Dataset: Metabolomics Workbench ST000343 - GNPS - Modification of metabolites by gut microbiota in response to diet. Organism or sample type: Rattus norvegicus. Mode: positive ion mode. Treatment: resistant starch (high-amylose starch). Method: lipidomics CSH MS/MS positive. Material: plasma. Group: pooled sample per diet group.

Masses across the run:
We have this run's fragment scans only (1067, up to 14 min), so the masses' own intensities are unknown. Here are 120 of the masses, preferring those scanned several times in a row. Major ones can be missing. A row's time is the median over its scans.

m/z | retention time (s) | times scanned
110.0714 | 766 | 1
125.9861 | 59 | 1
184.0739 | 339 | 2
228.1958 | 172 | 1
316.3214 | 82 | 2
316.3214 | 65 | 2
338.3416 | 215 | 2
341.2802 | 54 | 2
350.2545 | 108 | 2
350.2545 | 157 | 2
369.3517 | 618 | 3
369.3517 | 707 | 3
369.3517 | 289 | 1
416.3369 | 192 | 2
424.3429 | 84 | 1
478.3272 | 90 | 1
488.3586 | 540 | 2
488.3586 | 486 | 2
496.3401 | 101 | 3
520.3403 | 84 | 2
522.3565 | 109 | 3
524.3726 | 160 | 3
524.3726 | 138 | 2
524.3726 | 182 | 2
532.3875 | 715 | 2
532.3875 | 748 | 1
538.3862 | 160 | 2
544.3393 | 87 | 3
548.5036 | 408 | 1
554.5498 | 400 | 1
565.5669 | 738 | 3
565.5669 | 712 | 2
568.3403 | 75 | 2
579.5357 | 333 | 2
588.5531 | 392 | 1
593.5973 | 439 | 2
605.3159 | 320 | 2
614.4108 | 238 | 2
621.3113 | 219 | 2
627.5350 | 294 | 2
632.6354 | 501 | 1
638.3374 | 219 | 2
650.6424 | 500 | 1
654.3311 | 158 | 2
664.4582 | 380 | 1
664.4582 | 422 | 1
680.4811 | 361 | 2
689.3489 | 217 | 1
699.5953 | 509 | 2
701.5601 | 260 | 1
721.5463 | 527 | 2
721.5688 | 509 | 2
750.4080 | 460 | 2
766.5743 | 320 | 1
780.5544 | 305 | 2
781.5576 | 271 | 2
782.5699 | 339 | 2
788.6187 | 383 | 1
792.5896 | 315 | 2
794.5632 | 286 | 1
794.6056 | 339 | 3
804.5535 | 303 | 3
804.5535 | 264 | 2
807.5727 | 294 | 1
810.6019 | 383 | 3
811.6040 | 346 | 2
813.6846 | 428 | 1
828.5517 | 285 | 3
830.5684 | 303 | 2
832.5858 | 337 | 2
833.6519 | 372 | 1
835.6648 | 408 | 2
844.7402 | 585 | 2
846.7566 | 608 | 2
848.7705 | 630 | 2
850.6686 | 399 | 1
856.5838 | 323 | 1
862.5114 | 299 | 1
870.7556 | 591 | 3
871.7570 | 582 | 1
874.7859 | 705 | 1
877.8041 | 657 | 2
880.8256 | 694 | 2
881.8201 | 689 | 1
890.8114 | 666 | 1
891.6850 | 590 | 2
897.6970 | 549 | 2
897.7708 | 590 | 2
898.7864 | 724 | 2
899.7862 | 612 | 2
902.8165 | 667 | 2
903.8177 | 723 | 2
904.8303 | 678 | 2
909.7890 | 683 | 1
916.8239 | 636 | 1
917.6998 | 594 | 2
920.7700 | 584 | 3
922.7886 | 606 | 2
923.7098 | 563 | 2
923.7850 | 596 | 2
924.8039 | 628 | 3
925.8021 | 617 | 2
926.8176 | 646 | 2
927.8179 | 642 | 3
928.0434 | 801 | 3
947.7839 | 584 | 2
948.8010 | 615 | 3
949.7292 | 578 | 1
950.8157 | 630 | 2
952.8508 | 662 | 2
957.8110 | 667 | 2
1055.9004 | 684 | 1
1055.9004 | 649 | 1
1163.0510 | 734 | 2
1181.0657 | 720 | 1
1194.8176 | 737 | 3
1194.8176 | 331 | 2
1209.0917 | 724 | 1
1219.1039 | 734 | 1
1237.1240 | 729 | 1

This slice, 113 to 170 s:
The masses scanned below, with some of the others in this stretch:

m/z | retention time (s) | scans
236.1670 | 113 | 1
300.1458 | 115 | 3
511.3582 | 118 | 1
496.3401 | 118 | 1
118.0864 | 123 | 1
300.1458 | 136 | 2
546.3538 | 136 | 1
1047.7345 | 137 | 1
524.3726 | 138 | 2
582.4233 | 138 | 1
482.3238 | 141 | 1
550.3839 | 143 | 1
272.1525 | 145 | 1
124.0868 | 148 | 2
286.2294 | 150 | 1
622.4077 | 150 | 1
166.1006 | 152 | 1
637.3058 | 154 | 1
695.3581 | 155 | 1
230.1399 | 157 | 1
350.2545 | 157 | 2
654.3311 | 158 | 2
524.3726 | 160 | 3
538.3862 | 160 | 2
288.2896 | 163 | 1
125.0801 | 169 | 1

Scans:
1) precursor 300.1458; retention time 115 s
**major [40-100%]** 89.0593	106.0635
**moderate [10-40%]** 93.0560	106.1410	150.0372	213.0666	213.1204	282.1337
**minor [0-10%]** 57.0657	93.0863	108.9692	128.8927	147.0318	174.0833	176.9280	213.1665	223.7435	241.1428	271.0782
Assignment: Neutral losses: H2O to 282.1337. Low-mass fragments fit 89.0593 C4H9O2+.

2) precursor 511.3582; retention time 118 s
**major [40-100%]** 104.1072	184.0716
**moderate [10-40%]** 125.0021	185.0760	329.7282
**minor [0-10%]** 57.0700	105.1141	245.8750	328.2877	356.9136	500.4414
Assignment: Low-mass fragments fit 104.1072 C5H14NO+, 57.0700 C4H9+.

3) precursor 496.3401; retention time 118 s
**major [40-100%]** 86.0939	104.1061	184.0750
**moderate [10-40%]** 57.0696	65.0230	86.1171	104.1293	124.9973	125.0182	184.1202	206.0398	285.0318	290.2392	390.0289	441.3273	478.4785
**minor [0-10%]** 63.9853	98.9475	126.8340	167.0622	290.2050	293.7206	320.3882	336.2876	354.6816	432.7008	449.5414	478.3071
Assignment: Composition C24H51NO7P+; not identified further. Some main peaks are unassigned, so the spectrum may be mixed.

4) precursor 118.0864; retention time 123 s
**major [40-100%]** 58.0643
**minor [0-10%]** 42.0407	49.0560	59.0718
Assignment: Composition C5H12NO2+; not identified further. Estimated probability 0.99.
Annotated peaks:
- 58.0643: C3H8N+

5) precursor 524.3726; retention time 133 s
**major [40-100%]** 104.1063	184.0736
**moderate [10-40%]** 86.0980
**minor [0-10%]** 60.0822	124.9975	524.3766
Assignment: Fragments are those of a lysophosphatidylcholine. Mass fits LPC 18:0, C26H54NO7P, as [M+H]+.
Annotated peaks:
- 104.1063: C5H14NO+
- 184.0736: C5H15NO4P+

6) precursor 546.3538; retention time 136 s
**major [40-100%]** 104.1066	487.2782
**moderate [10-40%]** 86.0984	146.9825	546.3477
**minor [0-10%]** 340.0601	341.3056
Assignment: Comes out with scan 5, and together they fit one molecule, C26H54NO7P, as [M+H]+ there and [M+Na]+ here. C26H54NO7P, seen as [M+Na]+: LPC 18:0. (lysophosphatidylcholine).
Annotated peaks:
- 104.1066: C5H14NO+
- 487.2782: C23H45NaO7P+
- 546.3477: C26H54NNaO7P+ (precursor)

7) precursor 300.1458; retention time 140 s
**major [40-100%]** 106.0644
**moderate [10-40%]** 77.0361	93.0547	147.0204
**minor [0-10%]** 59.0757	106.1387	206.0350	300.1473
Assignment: Low-mass fragments fit 106.0644 C7H8N+, 93.0547 C3H9O3+.

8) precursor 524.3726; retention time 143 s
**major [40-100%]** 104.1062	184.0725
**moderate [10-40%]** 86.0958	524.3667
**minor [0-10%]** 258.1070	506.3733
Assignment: Lipid: LPC 18:0 (C26H54NO7P, [M+H]+).
Annotated peaks:
- 86.0958: C5H12N+
- 104.1062: C5H14NO+
- 184.0725: C5H15NO4P+
- 524.3667: C26H55NO7P+ (precursor)

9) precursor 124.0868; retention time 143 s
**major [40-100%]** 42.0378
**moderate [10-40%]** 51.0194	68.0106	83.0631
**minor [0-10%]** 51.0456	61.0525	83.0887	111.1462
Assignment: Ion formula probably C6H10N3+. Some main peaks are unassigned, so the spectrum may be mixed.

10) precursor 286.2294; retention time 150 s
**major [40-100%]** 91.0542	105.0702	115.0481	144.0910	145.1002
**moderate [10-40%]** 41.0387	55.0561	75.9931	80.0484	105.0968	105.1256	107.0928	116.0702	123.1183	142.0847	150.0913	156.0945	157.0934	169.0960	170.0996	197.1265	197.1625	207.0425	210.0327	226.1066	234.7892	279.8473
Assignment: Low-mass fragments fit 105.0702 C8H9+, 91.0542 C7H7+, 41.0387 C3H5+.

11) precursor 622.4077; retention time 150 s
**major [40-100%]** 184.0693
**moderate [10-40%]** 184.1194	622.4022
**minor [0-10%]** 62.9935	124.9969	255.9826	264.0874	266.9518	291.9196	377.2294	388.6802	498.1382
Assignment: Ion formula probably C31H61NO9P+. A better scan would help confirm this.

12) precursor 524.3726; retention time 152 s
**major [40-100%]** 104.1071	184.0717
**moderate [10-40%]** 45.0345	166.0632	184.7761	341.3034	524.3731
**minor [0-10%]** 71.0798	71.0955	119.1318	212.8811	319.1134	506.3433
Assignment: Level 3: LPC 18:0 | C26H54NO7P | [M+H]+.
Annotated peaks:
- 104.1071: C5H14NO+
- 166.0632: C5H13NO3P+
- 341.3034: C21H41O3+
- 524.3731: C26H55NO7P+ (precursor)

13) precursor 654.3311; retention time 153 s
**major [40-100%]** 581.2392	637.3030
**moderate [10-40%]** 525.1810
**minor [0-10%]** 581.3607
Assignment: [M+NH4]+ of C33H50O8P2; best candidate, uncertain: CC(C)(C)c1ccc(OP2(=O)OCC3(CO2)COP(=O)(Oc2ccc(C(C)(C)C)cc2C(C)(C)C)OC3)c(C(C)(C)C)c1. Estimated probability 0.62.
Ranked candidates for C33H50O8P2 [M+NH4]+:
- CC(C)(C)c1ccc(OP2(=O)OCC3(CO2)COP(=O)(Oc2ccc(C(C)(C)C)cc2C(C)(C)C)OC3)c(C(C)(C)C)c1: 0.62
- something else: 0.38
Annotated peaks:
- 581.2392: C29H43O8P2+
- 637.3030: C33H51O8P2+

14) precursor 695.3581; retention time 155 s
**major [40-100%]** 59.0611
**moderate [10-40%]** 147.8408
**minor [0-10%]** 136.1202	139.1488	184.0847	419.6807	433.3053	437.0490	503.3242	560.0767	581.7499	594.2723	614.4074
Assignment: Ion formula probably C35H57N2O8P2+. Another ion of the same compound would help confirm this. Estimated probability 0.75.
Annotated peaks:
- 59.0611: C2H7N2+
- 594.2723: C30H46NO7P2+

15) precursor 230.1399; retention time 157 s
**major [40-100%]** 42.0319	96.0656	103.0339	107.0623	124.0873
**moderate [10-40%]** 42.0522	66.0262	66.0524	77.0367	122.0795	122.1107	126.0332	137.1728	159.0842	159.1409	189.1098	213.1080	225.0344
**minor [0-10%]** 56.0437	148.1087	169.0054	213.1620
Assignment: Ion formula probably C12H16N5+. This spectrum alone may not be enough to confirm it. Some main peaks are unassigned, so the spectrum may be mixed.

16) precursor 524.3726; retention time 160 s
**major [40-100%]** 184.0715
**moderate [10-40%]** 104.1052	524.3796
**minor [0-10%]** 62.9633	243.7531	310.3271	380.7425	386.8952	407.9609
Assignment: [M+H]+ of LPC 18:0, C26H54NO7P (rule-based lipid annotation).

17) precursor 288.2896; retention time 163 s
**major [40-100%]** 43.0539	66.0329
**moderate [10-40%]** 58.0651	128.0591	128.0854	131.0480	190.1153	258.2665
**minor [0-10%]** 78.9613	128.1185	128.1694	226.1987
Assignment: Ion formula probably C17H38NO2+. A better scan would help confirm this.

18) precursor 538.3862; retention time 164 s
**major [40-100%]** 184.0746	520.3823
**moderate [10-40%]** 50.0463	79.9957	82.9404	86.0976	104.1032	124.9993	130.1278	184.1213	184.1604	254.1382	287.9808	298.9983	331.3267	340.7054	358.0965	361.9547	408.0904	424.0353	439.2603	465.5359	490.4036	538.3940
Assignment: Tentatively the lipid LPC 19:0 (C27H56NO7P, [M+H]+).

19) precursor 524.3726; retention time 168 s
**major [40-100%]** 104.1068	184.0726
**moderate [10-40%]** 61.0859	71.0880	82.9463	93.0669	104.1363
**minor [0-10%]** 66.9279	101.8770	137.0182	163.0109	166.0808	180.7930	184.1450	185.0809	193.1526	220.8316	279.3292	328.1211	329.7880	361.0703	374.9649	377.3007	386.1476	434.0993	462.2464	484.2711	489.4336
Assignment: Lipid: LPC 18:0 (C26H54NO7P, [M+H]+).
Annotated peaks:
- 104.1068: C5H14NO+
- 184.0726: C5H15NO4P+
- 185.0809: C9H13O4+

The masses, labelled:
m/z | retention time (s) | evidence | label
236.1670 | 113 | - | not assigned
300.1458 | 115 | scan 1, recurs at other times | not assigned (perhaps background, or a peak's tail)
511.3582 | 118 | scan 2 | not assigned
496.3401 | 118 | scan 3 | probably C24H51NO7P+ (the spectrum may be mixed)
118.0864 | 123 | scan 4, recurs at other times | C5H12NO2+ (perhaps background, or a peak's tail)
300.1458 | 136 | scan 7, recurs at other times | not assigned (perhaps background, or a peak's tail)
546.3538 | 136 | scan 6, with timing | probably [M+Na]+ of the molecule that gives 524.3726 (LPC 18:0)
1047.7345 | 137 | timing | probably [2M+H]+ of the molecule that gives 524.3726 (LPC 18:0)
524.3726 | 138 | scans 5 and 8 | LPC 18:0, C26H54NO7P [M+H]+
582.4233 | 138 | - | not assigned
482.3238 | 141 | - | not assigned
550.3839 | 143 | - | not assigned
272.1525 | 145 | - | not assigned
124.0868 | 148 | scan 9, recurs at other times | tentatively C6H10N3+ (the spectrum may be mixed) (perhaps background, or a peak's tail)
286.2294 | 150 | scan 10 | not assigned
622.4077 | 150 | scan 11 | tentatively C31H61NO9P+
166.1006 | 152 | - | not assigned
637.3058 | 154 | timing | probably [M+H]+ of the molecule that gives 654.3311 (C33H50O8P2), usually a lab contaminant
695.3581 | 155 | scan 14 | tentatively C35H57N2O8P2+
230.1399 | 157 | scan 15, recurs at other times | tentatively C12H16N5+ (the spectrum may be mixed) (perhaps background, or a peak's tail)
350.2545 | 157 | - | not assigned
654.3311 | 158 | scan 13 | tentatively CC(C)(C)c1ccc(OP2(=O)OCC3(CO2)COP(=O)(Oc2ccc(C(C)(C)C)cc2C(C)(C)C)OC3)c(C(C)(C)C)c1, C33H50O8P2 [M+NH4]+, usually a lab contaminant
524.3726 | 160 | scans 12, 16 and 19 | LPC 18:0, C26H54NO7P [M+H]+
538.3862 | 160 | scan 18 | tentatively LPC 19:0, C27H56NO7P [M+H]+
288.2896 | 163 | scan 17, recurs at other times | tentatively C17H38NO2+ (perhaps background, or a peak's tail)
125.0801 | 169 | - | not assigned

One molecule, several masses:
- At 138 s, 3 masses probably come from one molecule, LPC 18:0 (C26H54NO7P): 524.3726 [M+H]+, 546.3538 [M+Na]+ and 1047.7345 [2M+H]+.
- At 158 s, 2 masses probably come from one molecule, tentatively CC(C)(C)c1ccc(OP2(=O)OCC3(CO2)COP(=O)(Oc2ccc(C(C)(C)C)cc2C(C)(C)C)OC3)c(C(C)(C)C)c1 (C33H50O8P2), usually a lab contaminant: 654.3311 [M+NH4]+ and 637.3058 [M+H]+.